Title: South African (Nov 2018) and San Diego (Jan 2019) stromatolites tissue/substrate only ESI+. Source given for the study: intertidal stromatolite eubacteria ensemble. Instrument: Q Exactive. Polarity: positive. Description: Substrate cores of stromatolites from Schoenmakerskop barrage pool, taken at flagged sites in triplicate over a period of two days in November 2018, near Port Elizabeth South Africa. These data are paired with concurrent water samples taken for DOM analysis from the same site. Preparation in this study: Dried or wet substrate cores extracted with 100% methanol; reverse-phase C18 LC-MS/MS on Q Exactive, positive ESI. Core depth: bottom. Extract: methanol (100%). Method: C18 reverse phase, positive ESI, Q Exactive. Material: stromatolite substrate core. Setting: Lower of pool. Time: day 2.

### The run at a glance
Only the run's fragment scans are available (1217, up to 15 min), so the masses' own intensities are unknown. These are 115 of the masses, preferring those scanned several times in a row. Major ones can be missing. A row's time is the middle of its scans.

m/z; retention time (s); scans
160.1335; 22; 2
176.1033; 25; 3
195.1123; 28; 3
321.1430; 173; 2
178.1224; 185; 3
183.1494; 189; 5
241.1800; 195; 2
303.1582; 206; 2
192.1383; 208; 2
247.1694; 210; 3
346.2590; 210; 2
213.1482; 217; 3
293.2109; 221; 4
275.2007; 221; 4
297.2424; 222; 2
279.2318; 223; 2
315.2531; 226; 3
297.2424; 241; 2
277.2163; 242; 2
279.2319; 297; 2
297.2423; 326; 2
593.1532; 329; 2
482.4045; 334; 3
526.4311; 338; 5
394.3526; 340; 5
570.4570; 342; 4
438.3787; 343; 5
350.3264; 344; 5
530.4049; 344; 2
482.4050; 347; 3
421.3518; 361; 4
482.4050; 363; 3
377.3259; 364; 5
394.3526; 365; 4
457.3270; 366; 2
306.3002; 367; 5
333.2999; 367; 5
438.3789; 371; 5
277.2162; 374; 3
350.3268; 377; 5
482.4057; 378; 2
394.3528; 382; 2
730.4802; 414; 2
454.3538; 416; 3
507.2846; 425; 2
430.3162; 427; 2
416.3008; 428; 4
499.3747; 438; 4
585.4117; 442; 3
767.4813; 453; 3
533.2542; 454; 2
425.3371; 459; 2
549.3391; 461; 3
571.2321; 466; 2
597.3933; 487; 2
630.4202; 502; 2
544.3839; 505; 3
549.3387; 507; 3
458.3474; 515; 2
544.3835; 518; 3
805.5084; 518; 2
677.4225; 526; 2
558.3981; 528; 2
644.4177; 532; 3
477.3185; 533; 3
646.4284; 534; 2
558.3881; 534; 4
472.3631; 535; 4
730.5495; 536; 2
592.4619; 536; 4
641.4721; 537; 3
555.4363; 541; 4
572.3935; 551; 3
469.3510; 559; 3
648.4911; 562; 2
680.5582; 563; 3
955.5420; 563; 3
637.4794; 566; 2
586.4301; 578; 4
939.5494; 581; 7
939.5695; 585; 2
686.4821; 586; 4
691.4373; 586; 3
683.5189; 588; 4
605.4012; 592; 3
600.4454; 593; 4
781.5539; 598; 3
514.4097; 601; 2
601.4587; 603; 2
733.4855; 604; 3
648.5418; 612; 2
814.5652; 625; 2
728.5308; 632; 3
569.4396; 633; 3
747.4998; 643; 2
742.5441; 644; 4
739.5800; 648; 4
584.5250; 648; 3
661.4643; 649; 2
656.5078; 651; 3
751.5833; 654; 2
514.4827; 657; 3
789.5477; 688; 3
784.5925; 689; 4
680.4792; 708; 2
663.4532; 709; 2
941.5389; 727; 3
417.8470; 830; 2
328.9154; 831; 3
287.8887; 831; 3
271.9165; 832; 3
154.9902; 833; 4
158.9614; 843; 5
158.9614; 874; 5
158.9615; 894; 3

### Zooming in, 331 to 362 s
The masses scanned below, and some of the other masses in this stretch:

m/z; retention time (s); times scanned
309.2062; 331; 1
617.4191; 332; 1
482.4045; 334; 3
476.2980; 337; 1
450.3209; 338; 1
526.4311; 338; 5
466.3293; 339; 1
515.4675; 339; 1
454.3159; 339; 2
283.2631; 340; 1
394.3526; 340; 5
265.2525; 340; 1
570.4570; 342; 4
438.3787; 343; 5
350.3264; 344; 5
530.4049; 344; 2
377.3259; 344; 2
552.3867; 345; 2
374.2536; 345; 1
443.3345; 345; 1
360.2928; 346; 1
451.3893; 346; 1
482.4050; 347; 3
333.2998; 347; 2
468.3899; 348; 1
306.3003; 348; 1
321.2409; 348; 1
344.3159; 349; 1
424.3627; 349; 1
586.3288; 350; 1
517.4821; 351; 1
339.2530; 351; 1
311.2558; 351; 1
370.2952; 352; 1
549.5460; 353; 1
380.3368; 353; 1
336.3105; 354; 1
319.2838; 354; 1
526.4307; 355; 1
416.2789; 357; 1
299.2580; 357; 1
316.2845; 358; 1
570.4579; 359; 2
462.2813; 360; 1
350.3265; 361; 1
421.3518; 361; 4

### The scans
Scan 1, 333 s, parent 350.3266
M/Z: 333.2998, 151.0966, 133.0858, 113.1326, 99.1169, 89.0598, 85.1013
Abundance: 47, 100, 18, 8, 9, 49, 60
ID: Tentatively 2-[2-(2-tridecoxyethoxy)ethoxy]ethanol, CCCCCCCCCCCCCOCCOCCOCCO or a related isomer (C19H40O4, [M+NH4]+). Estimated probability 0.57. Class: Organooxygen compounds.
Fragment ions:
m/z 333.2998 C19H41O4+ (NH3 lost)
m/z 151.0966 C6H15O4+ (C13H29N lost)
m/z 113.1326 C8H17+
m/z 99.1169 C7H15+
m/z 85.1013 C6H13+

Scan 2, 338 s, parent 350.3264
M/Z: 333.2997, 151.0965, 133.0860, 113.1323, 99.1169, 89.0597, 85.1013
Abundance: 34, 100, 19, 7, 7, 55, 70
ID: Tentatively 2-[2-(2-tridecoxyethoxy)ethoxy]ethanol, CCCCCCCCCCCCCOCCOCCOCCO or a related isomer (C19H40O4, [M+NH4]+). Estimated probability 0.57. Class: Organooxygen compounds.
Fragment ions:
m/z 333.2997 C19H41O4+ (NH3 lost)
m/z 151.0965 C6H15O4+ (C13H29N lost)
m/z 113.1323 C8H17+
m/z 99.1169 C7H15+
m/z 85.1013 C6H13+

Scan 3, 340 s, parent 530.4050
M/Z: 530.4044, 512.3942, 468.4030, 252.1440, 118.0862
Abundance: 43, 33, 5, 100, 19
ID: Ion formula C29H56NO7+; adduct and structure open. Estimated probability 1.00.
Possible structures for C29H55NO7 [M+H]+ (probability):
0.37 CCCCCCCCCC=CCCCCCCCC(=O)OCC(O)COC(OCC[N+](C)(C)C)C(=O)[O-]
0.63 none of these
Fragment ions:
m/z 530.4044 C29H56NO7+ precursor
m/z 512.3942 C29H54NO6+ (H2O lost)
m/z 468.4030 C28H54NO4+ (CH2O3 lost)
m/z 252.1440 C10H22NO6+
m/z 118.0862 C5H12NO2+

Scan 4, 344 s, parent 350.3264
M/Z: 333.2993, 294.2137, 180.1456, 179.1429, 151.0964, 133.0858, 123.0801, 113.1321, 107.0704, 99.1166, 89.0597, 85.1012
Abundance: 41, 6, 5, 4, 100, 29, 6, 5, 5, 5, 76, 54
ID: Tentatively 2-[2-(2-tridecoxyethoxy)ethoxy]ethanol, CCCCCCCCCCCCCOCCOCCOCCO or a related isomer (C19H40O4, [M+NH4]+). Estimated probability 0.56. Class: Organooxygen compounds.
Fragment ions:
m/z 333.2993 C19H41O4+ (NH3 lost)
m/z 179.1429 C12H19O+
m/z 151.0964 C6H15O4+ (C13H29N lost)
m/z 123.0801 C8H11O+
m/z 113.1321 C8H17+
m/z 107.0704 C4H11O3+
m/z 99.1166 C7H15+
m/z 85.1012 C6H13+

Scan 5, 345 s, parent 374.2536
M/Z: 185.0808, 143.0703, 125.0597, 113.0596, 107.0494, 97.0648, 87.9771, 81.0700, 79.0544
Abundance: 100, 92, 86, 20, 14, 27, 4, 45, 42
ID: Best ion formula, uncertain: C19H36NO6+. Estimated probability 0.86.
Fragment ions:
m/z 185.0808 C9H13O4+ (C10H23NO2 lost)
m/z 143.0703 C7H11O3+
m/z 125.0597 C7H9O2+
m/z 113.0596 C6H9O2+
m/z 107.0494 C7H7O+
m/z 97.0648 C6H9O+
m/z 81.0700 C6H9+
m/z 79.0544 C6H7+

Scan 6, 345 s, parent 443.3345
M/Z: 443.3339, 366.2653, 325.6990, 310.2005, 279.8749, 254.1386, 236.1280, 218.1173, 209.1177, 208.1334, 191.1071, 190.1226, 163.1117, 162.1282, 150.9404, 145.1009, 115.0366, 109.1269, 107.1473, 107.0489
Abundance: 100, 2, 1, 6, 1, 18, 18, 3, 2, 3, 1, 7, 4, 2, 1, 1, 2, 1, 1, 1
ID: Ion formula C23H48NaO6+; adduct and structure open. Another ion of the same compound would help confirm this.

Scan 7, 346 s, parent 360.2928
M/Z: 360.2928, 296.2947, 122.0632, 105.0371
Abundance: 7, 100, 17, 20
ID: Likely formula C20H41NO2S ([M+H]+, ion C20H42NO2S+). Estimated probability 0.97.
Possible structures for C20H41NO2S [M+H]+ (probability):
0.15 CCCCCCCCCCCCCCCC(=O)NCCCS(C)=O (in silico)
0.85 none of these
Fragment ions:
m/z 360.2928 C20H42NO2S+ precursor
m/z 296.2947 C19H38NO+ (CH4OS lost)
m/z 122.0632 C4H12NOS+
m/z 105.0371 C4H9OS+

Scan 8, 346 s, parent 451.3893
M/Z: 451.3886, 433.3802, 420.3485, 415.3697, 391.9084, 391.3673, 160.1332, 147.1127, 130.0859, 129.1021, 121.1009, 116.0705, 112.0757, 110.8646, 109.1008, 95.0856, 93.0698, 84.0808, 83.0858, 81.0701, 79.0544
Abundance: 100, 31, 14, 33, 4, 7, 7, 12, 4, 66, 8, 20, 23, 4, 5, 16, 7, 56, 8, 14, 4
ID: Best ion formula, uncertain: C27H51N2O3+. Estimated probability 0.75.
Possible structures for C27H50N2O3 [M+H]+ (probability):
0.13 propyl (2S)-6-amino-2-(octadeca-2,4-dienoylamino)hexanoate, CCCCCCCCCCCCCC=CC=CC(=O)NC(CCCCN)C(=O)OCCC
0.87 none of these
Fragment ions:
m/z 451.3886 C27H51N2O3+ precursor
m/z 433.3802 C27H49N2O2+ (H2O lost)
m/z 420.3485 C26H46NO3+ (CH5N lost)
m/z 415.3697 C27H47N2O+ (2 H2O lost)
m/z 391.3673 C25H47N2O+ (C2H4O2 lost)
m/z 160.1332 C8H18NO2+
m/z 147.1127 C6H15N2O2+
m/z 130.0859 C6H12NO2+
m/z 129.1021 C6H13N2O+
m/z 121.1009 C9H13+
m/z 116.0705 C5H10NO2+
m/z 112.0757 C6H10NO+
m/z 109.1008 C8H13+
m/z 95.0856 C7H11+
m/z 93.0698 C7H9+
m/z 84.0808 C5H10N+
m/z 83.0858 C6H11+
m/z 81.0701 C6H9+
m/z 79.0544 C6H7+

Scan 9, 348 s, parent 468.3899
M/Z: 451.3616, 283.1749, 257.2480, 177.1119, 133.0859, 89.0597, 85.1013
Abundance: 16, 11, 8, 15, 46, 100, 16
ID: Likely formula C24H50O7 ([M+NH4]+, ion C24H54NO7+). Estimated probability 0.82. Class: Organooxygen compounds.
Possible structures for C24H50O7 [M+NH4]+ (probability):
0.38 Hexaethylene glycol monododecyl ether, CCCCCCCCCCCCOCCOCCOCCOCCOCCOCCO
0.05 CCCCCCCCCCC(C)OCCOCCOCCOCCOCCOCCO (in silico)
0.57 none of these
Fragment ions:
m/z 451.3616 C24H51O7+ (NH3 lost)
m/z 283.1749 C12H27O7+ (C12H27N lost)
m/z 257.2480 C16H33O2+
m/z 85.1013 C6H13+

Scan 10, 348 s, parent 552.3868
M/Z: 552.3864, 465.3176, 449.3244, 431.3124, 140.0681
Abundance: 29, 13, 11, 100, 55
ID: Best ion formula, uncertain: C29H55NNaO7+. Estimated probability 0.50.
Fragment ions:
m/z 552.3864 C29H55NNaO7+ precursor
m/z 465.3176 C25H46NaO6+ (C4H9NO lost)
m/z 431.3124 C25H44NaO4+ (C4H11NO3 lost)
m/z 140.0681 C5H11NNaO2+

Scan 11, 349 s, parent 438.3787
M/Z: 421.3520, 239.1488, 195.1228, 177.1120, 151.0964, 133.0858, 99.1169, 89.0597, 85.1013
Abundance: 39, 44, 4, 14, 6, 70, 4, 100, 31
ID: Likely formula C23H48O6 ([M+NH4]+, ion C23H52NO6+). Estimated probability 0.99. Class: Organooxygen compounds.
Fragment ions:
m/z 421.3520 C23H49O6+ (NH3 lost)
m/z 239.1488 C10H23O6+ (C13H29N lost)
m/z 195.1228 C8H19O5+
m/z 151.0964 C6H15O4+
m/z 99.1169 C7H15+
m/z 85.1013 C6H13+

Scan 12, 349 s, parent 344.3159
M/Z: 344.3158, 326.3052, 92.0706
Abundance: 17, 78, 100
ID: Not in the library, but it fragments like Thr-C17:0 (CCCCCCCCCCCCCCCCC(=O)NC(C(=O)O)C(C)O) offset by -27.9949 = -CO. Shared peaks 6, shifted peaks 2. That gives C20H41NO3 ([M+H]+). Treat the relationship as a lead only.
Fragment ions:
m/z 344.3158 C20H42NO3+ precursor
m/z 326.3052 C20H40NO2+ (H2O lost)
m/z 92.0706 C3H10NO2+

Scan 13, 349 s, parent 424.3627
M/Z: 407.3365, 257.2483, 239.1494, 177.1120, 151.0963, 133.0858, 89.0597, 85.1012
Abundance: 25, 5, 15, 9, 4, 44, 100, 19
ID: [M+NH4]+ of C22H46O6; probably Laureth-5, CCCCCCCCCCCCOCCOCCOCCOCCOCCO or a near isomer. Estimated probability 0.82. Class: Organooxygen compounds.
Fragment ions:
m/z 407.3365 C22H47O6+ (NH3 lost)
m/z 239.1494 C10H23O6+ (C12H27N lost)
m/z 151.0963 C6H15O4+
m/z 85.1012 C6H13+

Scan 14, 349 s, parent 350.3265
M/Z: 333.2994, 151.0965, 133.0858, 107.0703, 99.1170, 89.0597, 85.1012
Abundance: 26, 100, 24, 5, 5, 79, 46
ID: Tentatively 2-[2-(2-tridecoxyethoxy)ethoxy]ethanol, CCCCCCCCCCCCCOCCOCCOCCO or a related isomer (C19H40O4, [M+NH4]+). Estimated probability 0.57. Class: Organooxygen compounds.
Fragment ions:
m/z 333.2994 C19H41O4+ (NH3 lost)
m/z 151.0965 C6H15O4+ (C13H29N lost)
m/z 107.0703 C4H11O3+
m/z 99.1170 C7H15+
m/z 85.1012 C6H13+

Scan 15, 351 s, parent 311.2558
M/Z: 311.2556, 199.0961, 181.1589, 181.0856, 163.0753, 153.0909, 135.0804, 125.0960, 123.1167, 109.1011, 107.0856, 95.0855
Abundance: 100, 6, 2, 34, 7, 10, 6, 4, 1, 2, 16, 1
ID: Ion formula C17H36NaO3+; adduct and structure open. Another ion of the same compound would help confirm this.

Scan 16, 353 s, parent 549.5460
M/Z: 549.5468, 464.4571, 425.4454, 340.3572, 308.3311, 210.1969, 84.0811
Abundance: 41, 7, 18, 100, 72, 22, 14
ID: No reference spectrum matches. Formula candidates: C34H69N4O+, score 0.55. If right, neutral C34H68N4O, [M+H]+. Under C34H69N4O+: assigned ions: 464.4571 C29H58N3O+, 425.4454 C27H57N2O+, 340.3572 C22H46NO+, 308.3311 C21H42N+, 210.1969 C12H24N3+, 84.0811 C5H10N+.

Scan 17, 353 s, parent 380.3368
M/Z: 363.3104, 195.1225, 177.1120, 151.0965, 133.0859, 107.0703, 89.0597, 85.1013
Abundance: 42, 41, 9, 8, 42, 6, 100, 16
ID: [M+NH4]+ of C20H42O5; probably 3,6,9,12-Tetraoxatetracosan-1-ol, CCCCCCCCCCCCOCCOCCOCCOCCO or a near isomer. Estimated probability 0.83. Class: Organooxygen compounds.
Fragment ions:
m/z 363.3104 C20H43O5+ (NH3 lost)
m/z 195.1225 C8H19O5+ (C12H27N lost)
m/z 151.0965 C6H15O4+
m/z 107.0703 C4H11O3+
m/z 85.1013 C6H13+

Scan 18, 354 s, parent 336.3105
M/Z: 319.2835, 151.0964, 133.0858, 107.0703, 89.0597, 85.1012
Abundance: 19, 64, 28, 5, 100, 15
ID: [M+NH4]+ of C18H38O4; probably Triethylene Glycol Monododecyl Ether, CCCCCCCCCCCCOCCOCCOCCO or a near isomer. Estimated probability 0.72. Class: Organooxygen compounds.
Fragment ions:
m/z 319.2835 C18H39O4+ (NH3 lost)
m/z 151.0964 C6H15O4+ (C12H27N lost)
m/z 107.0703 C4H11O3+
m/z 85.1012 C6H13+

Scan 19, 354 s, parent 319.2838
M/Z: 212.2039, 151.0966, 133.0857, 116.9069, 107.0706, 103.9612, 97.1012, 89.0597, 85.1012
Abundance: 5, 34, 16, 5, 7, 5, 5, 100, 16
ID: Appears at about the same time as scan 18, and together they fit one molecule, C18H38O4, as [M+NH4]+ there and [M+H]+ here. C18H38O4, [M+H]+: Triethylene Glycol Monododecyl Ether or an isomer (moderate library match). C(CC)CCCCCCCCCOCCOCCOCCO Chain isomers are possible.
Fragment ions:
m/z 151.0966 C6H15O4+ (C12H24 lost)
m/z 107.0706 C4H11O3+
m/z 97.1012 C7H13+
m/z 85.1012 C6H13+

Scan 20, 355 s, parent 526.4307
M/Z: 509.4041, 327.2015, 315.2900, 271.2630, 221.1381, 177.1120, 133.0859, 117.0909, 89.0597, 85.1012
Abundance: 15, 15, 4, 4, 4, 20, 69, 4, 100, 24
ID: Likely formula C27H56O8 ([M+NH4]+, ion C27H60NO8+). Estimated probability 0.96. Class: Organooxygen compounds.
Possible structures for C27H56O8 [M+NH4]+ (probability):
0.19 CCCCCCCCCCCCCOCCOCCOCCOCCOCCOCCOCCO
0.10 CCCCCCCCCCCC(C)OCCOCCOCCOCCOCCOCCOCCO (in silico)
0.71 none of these
Fragment ions:
m/z 509.4041 C27H57O8+ (NH3 lost)
m/z 327.2015 C14H31O8+ (C13H29N lost)
m/z 271.2630 C17H35O2+
m/z 117.0909 C6H13O2+
m/z 85.1012 C6H13+

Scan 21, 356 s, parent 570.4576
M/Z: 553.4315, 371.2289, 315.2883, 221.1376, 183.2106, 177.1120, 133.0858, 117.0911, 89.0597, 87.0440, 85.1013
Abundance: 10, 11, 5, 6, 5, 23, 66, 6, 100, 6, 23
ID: Level 3: related to the [M+NH4]+ ion of Polidocanol, CCCCCCCCCCCCOCCOCCOCCOCCOCCOCCOCCOCCOCCO, with -CH2O (-30.0106 Da). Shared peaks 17, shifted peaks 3. So [M+NH4]+ of C29H60O9. The link is tentative.
Fragment ions:
m/z 553.4315 C29H61O9+ (NH3 lost)
m/z 371.2289 C16H35O9+ (C13H29N lost)
m/z 221.1376 C10H21O5+
m/z 183.2106 C13H27+
m/z 177.1120 C8H17O4+
m/z 133.0858 C6H13O3+
m/z 117.0911 C6H13O2+
m/z 89.0597 C4H9O2+
m/z 87.0440 C4H7O2+
m/z 85.1013 C6H13+

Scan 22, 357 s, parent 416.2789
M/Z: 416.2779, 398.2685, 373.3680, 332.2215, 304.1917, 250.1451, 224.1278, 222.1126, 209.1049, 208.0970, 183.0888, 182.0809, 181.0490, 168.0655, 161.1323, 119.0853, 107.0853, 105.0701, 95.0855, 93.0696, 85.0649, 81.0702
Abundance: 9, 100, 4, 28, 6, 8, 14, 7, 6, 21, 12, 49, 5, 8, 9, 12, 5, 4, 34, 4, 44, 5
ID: Formula C25H37NO4, ion [M+H]+. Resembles Piericidin-A1-CD (OC(C(C)=CC)C(C)C=C(C)C=CCC(C)=CCc1[nH]c(OC)c(OC)c(=O)c1C) but not peak for peak; possibly an isomer. Class: Lipids and lipid-like molecules / Prenol lipids.
Fragment ions:
m/z 416.2779 C25H38NO4+ precursor
m/z 398.2685 C25H36NO3+ (H2O lost)
m/z 332.2215 C20H30NO3+ (C5H8O lost)
m/z 304.1917 C18H26NO3+ (C7H12O lost)
m/z 224.1278 C12H18NO3+ (C13H20O lost)
m/z 222.1126 C12H16NO3+ (C13H22O lost)
m/z 208.0970 C11H14NO3+
m/z 182.0809 C9H12NO3+
m/z 168.0655 C8H10NO3+
m/z 161.1323 C12H17+
m/z 119.0853 C9H11+
m/z 107.0853 C8H11+

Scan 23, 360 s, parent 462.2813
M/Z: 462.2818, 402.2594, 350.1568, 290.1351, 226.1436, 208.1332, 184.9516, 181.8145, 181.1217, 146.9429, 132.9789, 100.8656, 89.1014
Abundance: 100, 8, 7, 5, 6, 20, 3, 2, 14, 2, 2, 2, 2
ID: Best ion formula, uncertain: C24H41NNaO6+. Estimated probability 0.62.
Fragment ions:
m/z 462.2818 C24H41NNaO6+ precursor
m/z 350.1568 C16H25NNaO6+ (C8H16 lost)
m/z 290.1351 C14H21NNaO4+ (C10H20O2 lost)
m/z 226.1436 C12H20NO3+
m/z 208.1332 C12H18NO2+
m/z 181.1217 C11H17O2+

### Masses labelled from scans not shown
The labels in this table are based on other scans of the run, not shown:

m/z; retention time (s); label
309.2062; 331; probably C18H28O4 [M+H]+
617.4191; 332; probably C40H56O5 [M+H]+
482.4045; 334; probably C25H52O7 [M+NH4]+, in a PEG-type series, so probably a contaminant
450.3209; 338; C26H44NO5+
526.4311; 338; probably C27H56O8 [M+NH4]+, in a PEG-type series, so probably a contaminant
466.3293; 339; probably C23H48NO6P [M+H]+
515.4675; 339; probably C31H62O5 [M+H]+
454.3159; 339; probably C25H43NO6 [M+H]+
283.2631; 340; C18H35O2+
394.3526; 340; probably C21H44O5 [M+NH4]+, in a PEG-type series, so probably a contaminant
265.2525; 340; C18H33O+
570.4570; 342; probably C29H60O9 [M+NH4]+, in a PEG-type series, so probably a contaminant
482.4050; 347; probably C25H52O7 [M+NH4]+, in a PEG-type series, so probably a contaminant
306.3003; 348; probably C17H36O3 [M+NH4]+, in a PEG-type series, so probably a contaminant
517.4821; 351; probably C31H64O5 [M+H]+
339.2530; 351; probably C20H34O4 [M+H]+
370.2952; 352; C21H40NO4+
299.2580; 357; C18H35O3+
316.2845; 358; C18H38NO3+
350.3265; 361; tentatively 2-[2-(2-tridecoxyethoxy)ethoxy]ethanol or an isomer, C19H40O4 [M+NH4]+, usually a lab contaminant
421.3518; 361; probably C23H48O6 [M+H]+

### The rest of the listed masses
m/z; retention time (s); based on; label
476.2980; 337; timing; probably [M+Na]+ of the molecule that gives 454.3159 (C25H43NO6)
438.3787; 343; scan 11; probably C23H48O6 [M+NH4]+, in a PEG-type series, so probably a contaminant
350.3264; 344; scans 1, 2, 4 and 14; tentatively 2-[2-(2-tridecoxyethoxy)ethoxy]ethanol or an isomer, C19H40O4 [M+NH4]+, usually a lab contaminant
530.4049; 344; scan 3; C29H56NO7+
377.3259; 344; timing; probably [M+H]+ of the molecule that gives 394.3526 (C21H44O5), in a PEG-type series, so probably a contaminant
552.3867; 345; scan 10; tentatively C29H55NNaO7+
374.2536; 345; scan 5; tentatively C19H36NO6+
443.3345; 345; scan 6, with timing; probably [M+Na]+ of the molecule that gives 438.3787 (C23H48O6), in a PEG-type series, so probably a contaminant
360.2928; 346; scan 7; probably C20H41NO2S [M+H]+
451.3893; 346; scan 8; tentatively C27H51N2O3+
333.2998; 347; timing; probably [M+H]+ of the molecule that gives 350.3264 (tentatively 2-[2-(2-tridecoxyethoxy)ethoxy]ethanol or an isomer), usually a lab contaminant
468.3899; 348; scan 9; probably C24H50O7 [M+NH4]+
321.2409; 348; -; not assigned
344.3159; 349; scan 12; probably C20H41NO3 [M+H]+
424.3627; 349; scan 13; likely Laureth-5 or an isomer, C22H46O6 [M+NH4]+, usually a lab contaminant
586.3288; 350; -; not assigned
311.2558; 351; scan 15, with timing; probably [M+Na]+ of the molecule that gives 306.3003 (C17H36O3), in a PEG-type series, so probably a contaminant
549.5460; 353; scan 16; not assigned
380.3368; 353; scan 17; likely 3,6,9,12-Tetraoxatetracosan-1-ol or an isomer, C20H42O5 [M+NH4]+, usually a lab contaminant
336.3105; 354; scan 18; likely Triethylene Glycol Monododecyl Ether or an isomer, C18H38O4 [M+NH4]+, usually a lab contaminant
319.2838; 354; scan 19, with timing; probably [M+H]+ of the molecule that gives 336.3105 (likely Triethylene Glycol Monododecyl Ether or an isomer), usually a lab contaminant
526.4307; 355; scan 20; probably C27H56O8 [M+NH4]+, in a PEG-type series, so probably a contaminant
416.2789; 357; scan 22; tentatively Piericidin-A1-CD or an isomer, C25H37NO4 [M+H]+
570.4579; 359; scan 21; probably C29H60O9 [M+NH4]+, in a PEG-type series, so probably a contaminant
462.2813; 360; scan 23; tentatively C24H41NNaO6+

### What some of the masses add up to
- At 339 s, 2 masses probably come from one molecule, C25H43NO6: 454.3159 [M+H]+ and 476.2980 [M+Na]+.
- At 340 s, 2 masses probably come from one molecule, C21H44O5, in a PEG-type series, so probably a contaminant: 394.3526 [M+NH4]+ and 377.3259 [M+H]+.
- At 343 s, 2 masses probably come from one molecule, C23H48O6, in a PEG-type series, so probably a contaminant: 438.3787 [M+NH4]+ and 443.3345 [M+Na]+.
- At 344 s, 2 masses probably come from one molecule, tentatively 2-[2-(2-tridecoxyethoxy)ethoxy]ethanol or an isomer (C19H40O4), usually a lab contaminant: 350.3264 [M+NH4]+ and 333.2998 [M+H]+.
- At 348 s, 2 masses probably come from one molecule, C17H36O3, in a PEG-type series, so probably a contaminant: 306.3003 [M+NH4]+ and 311.2558 [M+Na]+.
- At 354 s, 2 masses probably come from one molecule, likely Triethylene Glycol Monododecyl Ether or an isomer (C18H38O4), usually a lab contaminant: 336.3105 [M+NH4]+ and 319.2838 [M+H]+.